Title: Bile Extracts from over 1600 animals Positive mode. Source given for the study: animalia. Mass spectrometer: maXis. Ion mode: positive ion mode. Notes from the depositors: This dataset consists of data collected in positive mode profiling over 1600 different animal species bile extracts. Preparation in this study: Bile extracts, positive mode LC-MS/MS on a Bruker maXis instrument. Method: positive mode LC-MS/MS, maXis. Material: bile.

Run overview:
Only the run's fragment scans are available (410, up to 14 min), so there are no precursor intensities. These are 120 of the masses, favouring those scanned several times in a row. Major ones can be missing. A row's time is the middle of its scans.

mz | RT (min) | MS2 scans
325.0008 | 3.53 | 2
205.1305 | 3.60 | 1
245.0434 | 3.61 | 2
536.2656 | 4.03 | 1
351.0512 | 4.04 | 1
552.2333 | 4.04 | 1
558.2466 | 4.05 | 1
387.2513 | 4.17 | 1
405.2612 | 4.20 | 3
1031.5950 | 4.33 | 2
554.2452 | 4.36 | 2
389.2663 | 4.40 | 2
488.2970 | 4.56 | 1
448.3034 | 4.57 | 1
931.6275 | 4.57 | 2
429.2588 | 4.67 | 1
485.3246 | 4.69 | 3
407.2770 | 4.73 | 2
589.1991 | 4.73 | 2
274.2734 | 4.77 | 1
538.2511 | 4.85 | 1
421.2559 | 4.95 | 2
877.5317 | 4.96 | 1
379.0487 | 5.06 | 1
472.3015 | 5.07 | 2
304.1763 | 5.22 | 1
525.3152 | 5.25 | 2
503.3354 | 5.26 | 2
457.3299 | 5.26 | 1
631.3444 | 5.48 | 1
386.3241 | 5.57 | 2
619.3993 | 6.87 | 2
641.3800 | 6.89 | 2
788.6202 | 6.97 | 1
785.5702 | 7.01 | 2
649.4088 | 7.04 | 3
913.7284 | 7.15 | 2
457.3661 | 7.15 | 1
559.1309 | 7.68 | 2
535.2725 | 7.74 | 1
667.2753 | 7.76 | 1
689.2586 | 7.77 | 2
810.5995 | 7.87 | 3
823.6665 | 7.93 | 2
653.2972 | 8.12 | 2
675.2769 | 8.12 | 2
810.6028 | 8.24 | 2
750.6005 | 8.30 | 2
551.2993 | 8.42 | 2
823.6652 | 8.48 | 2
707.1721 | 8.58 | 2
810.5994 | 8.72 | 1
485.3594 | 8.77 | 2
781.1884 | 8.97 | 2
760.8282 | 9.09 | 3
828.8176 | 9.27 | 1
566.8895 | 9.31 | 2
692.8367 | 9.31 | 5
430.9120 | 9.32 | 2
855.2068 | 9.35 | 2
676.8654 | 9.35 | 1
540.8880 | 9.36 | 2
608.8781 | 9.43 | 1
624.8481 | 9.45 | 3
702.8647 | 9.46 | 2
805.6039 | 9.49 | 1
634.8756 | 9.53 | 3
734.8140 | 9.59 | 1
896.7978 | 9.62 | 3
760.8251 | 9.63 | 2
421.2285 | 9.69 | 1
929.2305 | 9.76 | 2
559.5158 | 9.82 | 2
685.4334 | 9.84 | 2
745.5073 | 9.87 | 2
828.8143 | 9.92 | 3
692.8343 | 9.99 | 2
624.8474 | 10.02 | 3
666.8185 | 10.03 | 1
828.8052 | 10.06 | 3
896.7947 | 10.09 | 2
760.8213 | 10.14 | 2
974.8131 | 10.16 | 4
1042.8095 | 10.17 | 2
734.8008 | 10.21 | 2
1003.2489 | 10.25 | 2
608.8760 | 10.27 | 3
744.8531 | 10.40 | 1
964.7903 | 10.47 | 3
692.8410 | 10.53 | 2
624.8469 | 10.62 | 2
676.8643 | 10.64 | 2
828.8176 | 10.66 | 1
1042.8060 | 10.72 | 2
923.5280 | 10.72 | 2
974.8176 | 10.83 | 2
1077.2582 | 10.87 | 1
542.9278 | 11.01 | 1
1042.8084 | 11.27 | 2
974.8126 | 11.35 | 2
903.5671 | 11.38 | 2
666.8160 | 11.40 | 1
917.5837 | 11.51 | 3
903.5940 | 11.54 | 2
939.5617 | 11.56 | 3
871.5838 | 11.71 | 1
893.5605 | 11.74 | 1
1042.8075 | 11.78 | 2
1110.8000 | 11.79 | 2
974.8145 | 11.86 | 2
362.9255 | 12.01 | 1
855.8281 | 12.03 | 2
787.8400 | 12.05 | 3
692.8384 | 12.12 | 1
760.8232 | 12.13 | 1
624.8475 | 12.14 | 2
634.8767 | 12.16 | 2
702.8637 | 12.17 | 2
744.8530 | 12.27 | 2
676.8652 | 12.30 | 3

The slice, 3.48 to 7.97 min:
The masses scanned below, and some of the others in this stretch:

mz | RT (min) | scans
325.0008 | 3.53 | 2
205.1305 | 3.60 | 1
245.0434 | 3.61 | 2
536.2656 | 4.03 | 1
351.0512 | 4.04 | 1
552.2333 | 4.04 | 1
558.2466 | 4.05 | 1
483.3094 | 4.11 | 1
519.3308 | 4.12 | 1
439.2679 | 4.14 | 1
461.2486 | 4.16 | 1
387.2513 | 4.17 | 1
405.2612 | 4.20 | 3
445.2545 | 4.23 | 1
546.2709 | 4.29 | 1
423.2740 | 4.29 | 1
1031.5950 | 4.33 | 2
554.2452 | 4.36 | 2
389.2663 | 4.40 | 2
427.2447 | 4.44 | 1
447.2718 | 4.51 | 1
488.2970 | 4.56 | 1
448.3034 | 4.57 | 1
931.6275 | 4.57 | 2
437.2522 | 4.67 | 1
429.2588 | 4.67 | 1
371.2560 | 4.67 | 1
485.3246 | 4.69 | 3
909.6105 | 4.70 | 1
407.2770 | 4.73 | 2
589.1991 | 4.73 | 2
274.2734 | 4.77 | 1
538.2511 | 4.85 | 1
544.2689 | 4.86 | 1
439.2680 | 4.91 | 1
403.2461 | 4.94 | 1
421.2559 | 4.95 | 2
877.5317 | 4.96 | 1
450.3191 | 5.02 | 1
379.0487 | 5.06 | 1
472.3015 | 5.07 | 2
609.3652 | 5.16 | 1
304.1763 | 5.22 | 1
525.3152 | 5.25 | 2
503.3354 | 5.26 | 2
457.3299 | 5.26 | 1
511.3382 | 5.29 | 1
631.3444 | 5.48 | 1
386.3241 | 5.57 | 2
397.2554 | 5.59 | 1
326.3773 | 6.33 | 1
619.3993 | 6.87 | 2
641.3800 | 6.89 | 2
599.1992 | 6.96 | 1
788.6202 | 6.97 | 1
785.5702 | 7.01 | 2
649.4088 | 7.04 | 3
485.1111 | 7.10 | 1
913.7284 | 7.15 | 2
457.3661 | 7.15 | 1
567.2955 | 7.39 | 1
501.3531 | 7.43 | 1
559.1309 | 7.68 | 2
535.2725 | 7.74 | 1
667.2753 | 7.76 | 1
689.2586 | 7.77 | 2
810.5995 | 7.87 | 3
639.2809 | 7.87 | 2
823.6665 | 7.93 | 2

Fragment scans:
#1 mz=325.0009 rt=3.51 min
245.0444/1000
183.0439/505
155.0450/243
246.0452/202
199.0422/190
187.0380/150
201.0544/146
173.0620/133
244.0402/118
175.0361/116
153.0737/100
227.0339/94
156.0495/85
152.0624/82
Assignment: Ion formula probably C13H9O8S+. This scan alone may not settle the call.
Peak assignments: 245.0444 C13H9O5+ (SO3 lost) | 227.0339 C13H7O4+ (H2O4S lost) | 201.0544 C12H9O3+ | 187.0380 C11H7O3+ | 183.0439 C12H7O2+

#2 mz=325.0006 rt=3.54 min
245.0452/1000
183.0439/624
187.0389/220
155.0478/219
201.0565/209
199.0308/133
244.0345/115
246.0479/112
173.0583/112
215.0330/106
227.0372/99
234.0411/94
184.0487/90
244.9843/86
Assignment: Ion formula probably C13H9O8S+.
Peak assignments: 245.0452 C13H9O5+ (SO3 lost) | 215.0330 C12H7O4+ | 187.0389 C11H7O3+ | 183.0439 C12H7O2+ | 173.0583 C11H9O2+ | 155.0478 C11H7O+

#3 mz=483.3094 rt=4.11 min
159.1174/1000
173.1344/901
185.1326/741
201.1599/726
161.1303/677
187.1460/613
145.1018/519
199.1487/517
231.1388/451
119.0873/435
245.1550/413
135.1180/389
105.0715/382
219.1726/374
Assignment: Ion formula probably C30H43O5+. The call may need more than this one scan.
Peak assignments: 245.1550 C16H21O2+ | 231.1388 C15H19O2+ | 219.1726 C15H23O+ | 199.1487 C15H19+ | 185.1326 C14H17+ | 159.1174 C12H15+ | 145.1018 C11H13+ | 135.1180 C10H15+

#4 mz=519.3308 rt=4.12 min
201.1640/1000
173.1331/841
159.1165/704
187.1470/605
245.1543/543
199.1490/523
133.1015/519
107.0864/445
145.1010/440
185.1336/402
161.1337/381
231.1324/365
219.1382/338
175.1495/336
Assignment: Ion formula probably C30H47O7+.
Peak assignments: 245.1543 C16H21O2+ | 219.1382 C14H19O2+ | 201.1640 C15H21+ | 199.1490 C15H19+ | 187.1470 C14H19+ | 185.1336 C14H17+ | 175.1495 C13H19+ | 173.1331 C13H17+ | 161.1337 C12H17+ | 159.1165 C12H15+ | 145.1010 C11H13+ | 133.1015 C10H13+ | 107.0864 C8H11+

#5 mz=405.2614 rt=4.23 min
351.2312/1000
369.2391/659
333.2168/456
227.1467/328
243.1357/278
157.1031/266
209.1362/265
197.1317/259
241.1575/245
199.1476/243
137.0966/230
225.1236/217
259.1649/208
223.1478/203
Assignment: C24H37O5+; most likely C24H36O5 as [M+H]+. No structure assigned.
Chance of each structure for C24H36O5 [M+H]+: 3alpha,12alpha-Dihydroxy-6-oxo-5beta-chol-7-en-24-oic Acid, CC(CCC(=O)O)C1CCC2C3=CC(=O)C4CC(O)CCC4(C)C3CC(O)C21C (5%) | 7beta-hydroxy-3,12-dioxo-5beta-cholan-24-oate, CC(CCC(=O)O)C1CCC2C3C(O)CC4CC(=O)CCC4(C)C3CC(=O)C12C (4%) | CC(CCC(=O)O)C1CC(=O)C2=C3CCC4CC(O)CCC4(C)C3CC(O)C21C (4%) | not listed (87%)
Peak assignments: 369.2391 C24H33O3+ (2 H2O lost) | 351.2312 C24H31O2+ (3 H2O lost) | 243.1357 C16H19O2+ | 241.1575 C17H21O+ | 209.1362 C9H21O5+ | 199.1476 C15H19+ | 197.1317 C15H17+ | 137.0966 C9H13O+

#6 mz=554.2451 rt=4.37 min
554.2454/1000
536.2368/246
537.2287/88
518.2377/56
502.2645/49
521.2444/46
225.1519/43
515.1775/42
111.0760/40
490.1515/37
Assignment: Ion formula probably C29H36N3O8+. This scan alone may not settle the call.

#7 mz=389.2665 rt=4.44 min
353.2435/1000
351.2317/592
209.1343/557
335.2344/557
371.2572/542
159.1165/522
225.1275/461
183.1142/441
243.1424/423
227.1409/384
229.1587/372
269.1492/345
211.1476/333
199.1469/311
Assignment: Composition C24H37O4+; not identified further.

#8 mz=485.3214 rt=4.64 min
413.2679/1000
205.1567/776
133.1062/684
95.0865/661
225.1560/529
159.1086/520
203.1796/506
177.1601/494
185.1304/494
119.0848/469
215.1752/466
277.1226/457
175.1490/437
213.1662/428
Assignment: C30H45O5+; most likely C30H44O5 as [M+H]+. No structure assigned. This scan alone may not settle the call.
Peak assignments: 413.2679 C26H37O4+ (C4H8O lost) | 205.1567 C14H21O+ | 203.1796 C15H23+ | 185.1304 C14H17+ | 175.1490 C13H19+ | 119.0848 C9H11+ | 95.0865 C7H11+

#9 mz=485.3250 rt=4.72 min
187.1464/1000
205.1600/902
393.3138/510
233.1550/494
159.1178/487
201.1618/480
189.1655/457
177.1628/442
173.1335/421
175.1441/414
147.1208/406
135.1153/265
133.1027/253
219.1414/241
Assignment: C30H45O5+; most likely C30H44O5 as [M+H]+. No structure assigned.
Peak assignments: 393.3138 C28H41O+ (C2H4O4 lost) | 233.1550 C15H21O2+ | 205.1600 C14H21O+ | 201.1618 C15H21+ | 187.1464 C14H19+ | 177.1628 C13H21+ | 173.1335 C13H17+ | 159.1178 C12H15+ | 135.1153 C10H15+

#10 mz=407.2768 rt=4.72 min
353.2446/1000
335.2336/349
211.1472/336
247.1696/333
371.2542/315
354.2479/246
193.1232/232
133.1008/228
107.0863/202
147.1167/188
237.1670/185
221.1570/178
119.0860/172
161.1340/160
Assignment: Composition C24H39O5+; not identified further. Likely class: Steroids and steroid derivatives.
Peak assignments: 371.2542 C24H35O3+ (2 H2O lost) | 353.2446 C24H33O2+ (3 H2O lost) | 335.2336 C24H31O+ | 247.1696 C16H23O2+ | 237.1670 C11H25O5+ | 211.1472 C16H19+ | 193.1232 C12H17O2+ | 147.1167 C11H15+ | 133.1008 C10H13+ | 119.0860 C9H11+ | 107.0863 C8H11+

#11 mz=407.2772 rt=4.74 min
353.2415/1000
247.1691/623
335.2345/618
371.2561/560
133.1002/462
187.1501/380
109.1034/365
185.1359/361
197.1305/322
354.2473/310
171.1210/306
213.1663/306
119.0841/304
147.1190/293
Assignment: Composition C24H39O5+; not identified further. Some main peaks are unassigned, so the spectrum may be mixed.

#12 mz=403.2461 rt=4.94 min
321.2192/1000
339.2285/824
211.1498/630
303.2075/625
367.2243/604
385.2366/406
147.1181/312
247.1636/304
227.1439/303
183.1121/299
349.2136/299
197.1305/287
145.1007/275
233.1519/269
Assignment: Composition C24H35O5+; not identified further.
Peak assignments: 385.2366 C24H33O4+ (H2O lost) | 367.2243 C24H31O3+ (2 H2O lost) | 349.2136 C24H29O2+ (3 H2O lost) | 339.2285 C23H31O2+ (CH2O2 + H2O lost) | 321.2192 C23H29O+ | 303.2075 C23H27+ | 233.1519 C15H21O2+ | 227.1439 C16H19O+ | 211.1498 C16H19+ | 197.1305 C15H17+ | 147.1181 C11H15+ | 145.1007 C11H13+

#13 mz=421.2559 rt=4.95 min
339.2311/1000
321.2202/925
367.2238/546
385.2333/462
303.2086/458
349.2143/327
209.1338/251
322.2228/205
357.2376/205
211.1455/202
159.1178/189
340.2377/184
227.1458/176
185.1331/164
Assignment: Ion formula probably C24H37O6+. This scan alone may not settle the call.
Peak assignments: 385.2333 C24H33O4+ (2 H2O lost) | 367.2238 C24H31O3+ (3 H2O lost) | 349.2143 C24H29O2+ | 339.2311 C23H31O2+ | 321.2202 C23H29O+ | 303.2086 C23H27+ | 209.1338 C16H17+ | 185.1331 C14H17+ | 159.1178 C12H15+

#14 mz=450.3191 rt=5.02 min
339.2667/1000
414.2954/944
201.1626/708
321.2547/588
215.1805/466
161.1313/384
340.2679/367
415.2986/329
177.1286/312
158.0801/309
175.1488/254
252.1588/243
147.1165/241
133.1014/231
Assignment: Likely Glycoursodeoxycholic acid, CC(CCC(=O)NCC(=O)O)C1CCC2C3C(O)CC4CC(O)CCC4(C)C3CCC12C (C26H43NO5, [M+H]+). Likely class: Steroids and steroid derivatives.
Chance of each structure for C26H43NO5 [M+H]+: Glycoursodeoxycholic acid, CC(CCC(=O)NCC(=O)O)C1CCC2C3C(O)CC4CC(O)CCC4(C)C3CCC12C (82%) | glycodeoxycholic acid, CC(CCC(=O)NCC(=O)O)C1CCC2C3CCC4CC(O)CCC4(C)C3CC(O)C12C (3%) | not listed (15%)
Peak assignments: 339.2667 C24H35O+ | 321.2547 C24H33+ | 252.1588 C14H22NO3+ | 215.1805 C16H23+ | 201.1626 C15H21+ | 177.1286 C12H17O+ | 175.1488 C13H19+ | 161.1313 C12H17+ | 158.0801 C7H12NO3+ (piece *C(C)CCC(=O)NCC(=O)O) | 147.1165 C11H15+ | 133.1014 C10H13+

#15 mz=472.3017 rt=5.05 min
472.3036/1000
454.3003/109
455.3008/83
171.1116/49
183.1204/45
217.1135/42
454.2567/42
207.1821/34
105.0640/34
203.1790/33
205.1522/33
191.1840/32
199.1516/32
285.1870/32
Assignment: Comes out with scan 14, and the two masses fit one molecule, C26H43NO5, as [M+H]+ there and [M+Na]+ here. The ion is then C26H43NNaO5+.

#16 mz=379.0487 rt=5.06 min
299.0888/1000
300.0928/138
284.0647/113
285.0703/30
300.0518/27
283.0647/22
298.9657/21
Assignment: C17H15O8S+; most likely C17H14O8S as [M+H]+. No structure assigned.
Peak assignments: 299.0888 C17H15O5+ (SO3 lost)

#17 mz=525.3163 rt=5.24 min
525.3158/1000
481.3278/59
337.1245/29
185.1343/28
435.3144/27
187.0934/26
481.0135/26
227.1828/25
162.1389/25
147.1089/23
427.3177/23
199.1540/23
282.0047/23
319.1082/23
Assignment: Composition C30H46NaO6+; not identified further. Another ion of the same compound would help confirm this.

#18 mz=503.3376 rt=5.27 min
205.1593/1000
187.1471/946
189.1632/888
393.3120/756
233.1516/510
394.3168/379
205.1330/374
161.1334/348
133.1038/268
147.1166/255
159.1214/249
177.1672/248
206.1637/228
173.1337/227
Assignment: Ion formula probably C30H47O6+. This scan alone may not settle the call.
Peak assignments: 393.3120 C28H41O+ | 233.1516 C15H21O2+ | 205.1593 C14H21O+ | 189.1632 C14H21+ | 187.1471 C14H19+ | 173.1337 C13H17+ | 161.1334 C12H17+ | 147.1166 C11H15+

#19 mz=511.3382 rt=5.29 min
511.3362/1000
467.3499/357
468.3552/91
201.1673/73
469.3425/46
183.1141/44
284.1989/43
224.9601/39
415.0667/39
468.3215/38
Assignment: [M+Na]+ of C30H48O5; best candidate, uncertain: euscaphic acid, CC1CCC2(C(=O)O)CCC3(C)C(=CCC4C5(C)CC(O)C(O)C(C)(C)C5CCC43C)C2C1(C)O.
Chance of each structure for C30H48O5 [M+Na]+: euscaphic acid, CC1CCC2(C(=O)O)CCC3(C)C(=CCC4C5(C)CC(O)C(O)C(C)(C)C5CCC43C)C2C1(C)O (55%) | Asiatic Acid, CC1CCC2(C(=O)O)CCC3(C)C(=CCC4C5(C)CC(O)C(O)C(C)(CO)C5CCC43C)C2C1C (15%) | not listed (30%)
Peak assignments: 511.3362 C30H48NaO5+ precursor | 467.3499 C29H48NaO3+ (CO2 lost)

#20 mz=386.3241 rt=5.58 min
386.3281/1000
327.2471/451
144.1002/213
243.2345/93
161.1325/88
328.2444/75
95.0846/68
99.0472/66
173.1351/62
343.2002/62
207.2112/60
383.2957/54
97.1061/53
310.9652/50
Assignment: Ion formula probably C22H44NO4+.

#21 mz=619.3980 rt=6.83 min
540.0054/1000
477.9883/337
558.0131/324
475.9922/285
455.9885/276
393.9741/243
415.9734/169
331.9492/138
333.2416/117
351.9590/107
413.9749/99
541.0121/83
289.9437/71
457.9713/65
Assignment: Ion formula probably C32H60O9P+. Another ion of the same compound would help confirm this. Some main peaks are unassigned, so the spectrum may be mixed.

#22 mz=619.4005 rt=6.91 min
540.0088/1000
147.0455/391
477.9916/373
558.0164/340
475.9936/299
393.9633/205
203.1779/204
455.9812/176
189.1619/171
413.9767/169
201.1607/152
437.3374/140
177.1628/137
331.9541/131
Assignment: Ion formula probably C39H55O6+. Some main peaks are unassigned, so the spectrum may be mixed.

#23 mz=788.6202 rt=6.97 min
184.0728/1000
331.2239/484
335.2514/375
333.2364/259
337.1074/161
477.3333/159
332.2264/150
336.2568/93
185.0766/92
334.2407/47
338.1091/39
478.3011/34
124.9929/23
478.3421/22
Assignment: C44H87NO8P+; most likely C44H86NO8P as [M+H]+. No structure assigned. This scan alone may not settle the call.
Peak assignments: 477.3333 C25H50O6P+ | 331.2239 C21H31O3+ | 184.0728 C5H15NO4P+

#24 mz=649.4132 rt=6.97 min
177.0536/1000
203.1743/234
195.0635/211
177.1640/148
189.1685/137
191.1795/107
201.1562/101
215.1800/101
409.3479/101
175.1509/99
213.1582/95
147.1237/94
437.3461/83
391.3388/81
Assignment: [M+H]+ of C40H56O7; a weak lead is Eucalyptolic acid, COc1cc(C=CC(=O)OC2C(O)CC3(C)C(CCC4(C)C3CC=C3C5CC(C)(C)CCC5(C(=O)O)CCC34C)C2(C)C)ccc1O or something close to it. This scan alone may not settle the call.
Peak assignments: 409.3479 C29H45O+ | 215.1800 C16H23+ | 195.0635 C10H11O4+ | 191.1795 C14H23+ | 177.1640 C13H21+ | 177.0536 C10H9O3+

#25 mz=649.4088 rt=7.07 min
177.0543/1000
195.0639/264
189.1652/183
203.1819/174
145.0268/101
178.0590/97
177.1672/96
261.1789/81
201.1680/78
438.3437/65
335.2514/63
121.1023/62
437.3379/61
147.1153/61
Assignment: [M+H]+ of C40H56O7; a weak lead is Eucalyptolic acid, COc1cc(C=CC(=O)OC2C(O)CC3(C)C(CCC4(C)C3CC=C3C5CC(C)(C)CCC5(C(=O)O)CCC34C)C2(C)C)ccc1O or something close to it. Likely class: Prenol lipids.
Peak assignments: 437.3379 C30H45O2+ | 195.0639 C10H11O4+ | 189.1652 C14H21+ | 177.0543 C10H9O3+ | 147.1153 C11H15+ | 145.0268 C9H5O2+ | 121.1023 C9H13+

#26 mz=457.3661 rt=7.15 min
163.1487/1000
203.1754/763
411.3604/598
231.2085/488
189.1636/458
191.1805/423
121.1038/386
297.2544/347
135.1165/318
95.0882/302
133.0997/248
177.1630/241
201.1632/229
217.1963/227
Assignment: C30H49O3+; most likely C30H48O3 as [M+H]+. No structure assigned. Likely class: Prenol lipids.
Peak assignments: 411.3604 C29H47O+ (CH2O2 lost) | 297.2544 C22H33+ | 231.2085 C17H27+ | 217.1963 C16H25+ | 201.1632 C15H21+ | 191.1805 C14H23+ | 189.1636 C14H21+ | 177.1630 C13H21+ | 163.1487 C12H19+ | 135.1165 C10H15+ | 133.0997 C10H13+

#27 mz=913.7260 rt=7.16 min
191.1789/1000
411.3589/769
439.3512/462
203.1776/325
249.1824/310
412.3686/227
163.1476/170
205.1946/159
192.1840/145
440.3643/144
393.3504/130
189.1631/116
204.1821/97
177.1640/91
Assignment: Composition C60H97O6+; not identified further.
Peak assignments: 411.3589 C29H47O+ | 393.3504 C29H45+ | 249.1824 C16H25O2+ | 205.1946 C15H25+ | 203.1776 C15H23+ | 191.1789 C14H23+ | 189.1631 C14H21+ | 177.1640 C13H21+ | 163.1476 C12H19+

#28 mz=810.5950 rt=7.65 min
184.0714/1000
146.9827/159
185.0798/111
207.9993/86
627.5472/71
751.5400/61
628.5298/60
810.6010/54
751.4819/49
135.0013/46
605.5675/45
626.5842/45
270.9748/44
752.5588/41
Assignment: C46H85NO8P+; most likely C46H84NO8P as [M+H]+. No structure assigned. Likely class: Glycerophospholipids.
Peak assignments: 810.6010 C46H85NO8P+ precursor | 752.5588 C43H79NO7P+ (C3H6O lost) | 628.5298 C40H70NO4+ | 626.5842 C42H76NO2+ | 207.9993 C5H7NO6P+ | 185.0798 C9H13O4+ | 184.0714 C5H15NO4P+ | 146.9827 C4H4O4P+

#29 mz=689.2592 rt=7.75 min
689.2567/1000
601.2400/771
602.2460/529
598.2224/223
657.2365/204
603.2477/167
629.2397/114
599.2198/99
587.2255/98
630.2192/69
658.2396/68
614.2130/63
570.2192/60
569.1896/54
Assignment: Precursor loses CH4O to 657.2365, C2H4O2 to 629.2397. Tentative formulas, best first: C26H45N2O19+ 0.13. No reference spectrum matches.

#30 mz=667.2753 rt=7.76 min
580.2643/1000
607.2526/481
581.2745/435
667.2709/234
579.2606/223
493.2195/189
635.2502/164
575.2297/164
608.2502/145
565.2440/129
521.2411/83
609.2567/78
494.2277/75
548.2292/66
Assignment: Precursor loses CH4O to 635.2502, C2H4O2 to 607.2526, C3H2O3 to 581.2745. No formula scored well. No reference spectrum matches.

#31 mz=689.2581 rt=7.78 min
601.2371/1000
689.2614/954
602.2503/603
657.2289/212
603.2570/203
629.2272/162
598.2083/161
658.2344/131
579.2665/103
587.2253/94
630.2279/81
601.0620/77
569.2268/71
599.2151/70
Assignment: Precursor loses CH4O to 657.2289, C3H2O3 to 603.2570. No formula scored well. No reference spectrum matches.

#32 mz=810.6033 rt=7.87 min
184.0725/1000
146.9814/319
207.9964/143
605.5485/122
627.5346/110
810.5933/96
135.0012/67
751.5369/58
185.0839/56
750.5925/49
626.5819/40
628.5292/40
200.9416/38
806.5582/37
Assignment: C46H85NO8P+; most likely C46H84NO8P as [M+H]+. No structure assigned. This scan alone may not settle the call.
Peak assignments: 810.5933 C46H85NO8P+ precursor | 627.5346 C41H71O4+ | 605.5485 C39H73O4+ | 184.0725 C5H15NO4P+

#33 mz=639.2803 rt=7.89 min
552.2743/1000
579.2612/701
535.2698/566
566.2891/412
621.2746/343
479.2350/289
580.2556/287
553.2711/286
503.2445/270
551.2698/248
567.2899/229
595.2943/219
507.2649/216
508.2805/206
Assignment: Precursor loses H2O to 621.2746, CO2 to 595.2943, C2H4O2 to 579.2612. No formula scored well. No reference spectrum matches.

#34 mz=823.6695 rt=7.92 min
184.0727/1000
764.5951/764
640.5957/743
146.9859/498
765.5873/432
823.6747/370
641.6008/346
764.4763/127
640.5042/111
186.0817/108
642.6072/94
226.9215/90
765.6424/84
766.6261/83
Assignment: Ion formula probably C46H93N2NaO6P+.
Peak assignments: 823.6747 C46H93N2NaO6P+ precursor | 765.6424 C45H91NaO5P+ (CH2N2O lost) | 765.5873 C42H83N2NaO6P+ (C4H10 lost) | 764.5951 C43H84NNaO6P+ (C3H9N lost)

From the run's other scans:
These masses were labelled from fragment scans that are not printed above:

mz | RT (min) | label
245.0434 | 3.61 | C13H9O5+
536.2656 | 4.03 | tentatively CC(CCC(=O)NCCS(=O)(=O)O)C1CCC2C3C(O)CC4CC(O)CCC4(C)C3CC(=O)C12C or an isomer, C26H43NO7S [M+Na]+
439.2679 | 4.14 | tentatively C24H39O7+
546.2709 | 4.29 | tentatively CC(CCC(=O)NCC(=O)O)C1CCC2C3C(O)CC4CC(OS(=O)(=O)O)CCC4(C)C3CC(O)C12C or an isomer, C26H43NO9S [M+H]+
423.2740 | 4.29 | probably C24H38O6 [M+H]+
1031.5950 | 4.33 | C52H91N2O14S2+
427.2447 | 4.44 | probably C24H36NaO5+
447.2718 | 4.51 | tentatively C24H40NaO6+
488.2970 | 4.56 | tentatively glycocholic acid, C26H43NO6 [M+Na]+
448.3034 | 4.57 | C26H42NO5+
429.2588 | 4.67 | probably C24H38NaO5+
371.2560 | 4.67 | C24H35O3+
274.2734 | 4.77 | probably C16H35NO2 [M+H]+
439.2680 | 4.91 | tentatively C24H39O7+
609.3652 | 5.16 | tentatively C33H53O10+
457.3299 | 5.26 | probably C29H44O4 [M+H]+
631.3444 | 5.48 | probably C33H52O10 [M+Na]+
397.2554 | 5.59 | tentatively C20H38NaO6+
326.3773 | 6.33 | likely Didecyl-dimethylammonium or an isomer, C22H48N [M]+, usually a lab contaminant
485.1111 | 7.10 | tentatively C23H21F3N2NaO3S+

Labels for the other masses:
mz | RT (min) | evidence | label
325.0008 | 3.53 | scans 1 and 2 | tentatively C13H9O8S+
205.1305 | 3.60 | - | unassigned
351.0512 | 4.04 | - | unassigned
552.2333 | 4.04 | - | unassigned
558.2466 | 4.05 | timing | probably [M+2Na-H]+ of the molecule that gives 536.2656 (C26H43NO7S)
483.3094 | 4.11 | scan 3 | tentatively C30H43O5+
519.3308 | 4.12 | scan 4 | tentatively C30H47O7+
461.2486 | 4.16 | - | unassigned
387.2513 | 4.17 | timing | probably [M+H-H2O]+ of the molecule that gives 405.2612 (C24H36O5)
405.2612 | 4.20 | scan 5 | probably C24H36O5 [M+H]+
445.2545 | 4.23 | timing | probably [M+Na]+ of the molecule that gives 423.2740 (C24H38O6)
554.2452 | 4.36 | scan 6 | tentatively C29H36N3O8+
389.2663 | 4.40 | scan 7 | probably C24H37O4+
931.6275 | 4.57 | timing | probably [2M+H]+ of the molecule that gives 488.2970 (tentatively glycocholic acid)
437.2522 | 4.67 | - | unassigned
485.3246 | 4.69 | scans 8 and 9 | probably C30H44O5 [M+H]+
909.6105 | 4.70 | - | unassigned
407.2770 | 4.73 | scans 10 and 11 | C24H39O5+
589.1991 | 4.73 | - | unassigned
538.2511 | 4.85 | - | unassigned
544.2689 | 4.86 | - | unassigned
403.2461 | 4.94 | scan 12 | C24H35O5+
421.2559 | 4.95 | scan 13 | tentatively C24H37O6+
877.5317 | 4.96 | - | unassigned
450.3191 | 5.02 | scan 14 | likely Glycoursodeoxycholic acid, C26H43NO5 [M+H]+
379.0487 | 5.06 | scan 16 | probably C17H14O8S [M+H]+
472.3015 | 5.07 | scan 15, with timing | probably [M+Na]+ of the molecule that gives 450.3191 (likely Glycoursodeoxycholic acid)
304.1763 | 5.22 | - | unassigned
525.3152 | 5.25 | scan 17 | probably C30H46NaO6+
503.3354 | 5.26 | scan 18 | tentatively C30H47O6+
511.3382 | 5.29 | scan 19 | tentatively euscaphic acid, C30H48O5 [M+Na]+
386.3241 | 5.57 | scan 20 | tentatively C22H44NO4+
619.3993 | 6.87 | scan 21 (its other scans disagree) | tentatively C32H60O9P+ (the spectrum may be mixed)
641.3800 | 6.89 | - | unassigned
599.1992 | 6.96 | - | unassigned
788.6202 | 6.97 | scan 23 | probably C44H86NO8P [M+H]+
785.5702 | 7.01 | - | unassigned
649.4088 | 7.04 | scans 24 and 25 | tentatively Eucalyptolic acid or an isomer, C40H56O7 [M+H]+
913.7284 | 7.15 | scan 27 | C60H97O6+
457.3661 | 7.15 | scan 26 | probably C30H48O3 [M+H]+
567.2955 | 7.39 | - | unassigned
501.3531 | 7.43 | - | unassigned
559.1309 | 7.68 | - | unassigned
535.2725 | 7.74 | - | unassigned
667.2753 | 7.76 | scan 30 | unassigned
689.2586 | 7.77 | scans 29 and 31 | unassigned
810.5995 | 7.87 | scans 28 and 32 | probably C46H84NO8P [M+H]+
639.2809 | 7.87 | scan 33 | unassigned
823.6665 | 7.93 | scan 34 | tentatively C46H93N2NaO6P+

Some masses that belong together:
- At 4.03 min, 2 masses probably come from one molecule, tentatively CC(CCC(=O)NCCS(=O)(=O)O)C1CCC2C3C(O)CC4CC(O)CCC4(C)C3CC(=O)C12C or an isomer (C26H43NO7S): 536.2656 [M+Na]+ and 558.2466 [M+2Na-H]+.
- At 4.20 min, 2 masses probably come from one molecule, C24H36O5: 405.2612 [M+H]+ and 387.2513 [M+H-H2O]+.
- At 4.29 min, 2 masses probably come from one molecule, C24H38O6: 423.2740 [M+H]+ and 445.2545 [M+Na]+.
- At 4.56 min, 2 masses probably come from one molecule, tentatively glycocholic acid (C26H43NO6): 488.2970 [M+Na]+ and 931.6275 [2M+H]+.
- At 5.02 min, 2 masses probably come from one molecule, likely Glycoursodeoxycholic acid (C26H43NO5): 450.3191 [M+H]+ and 472.3015 [M+Na]+.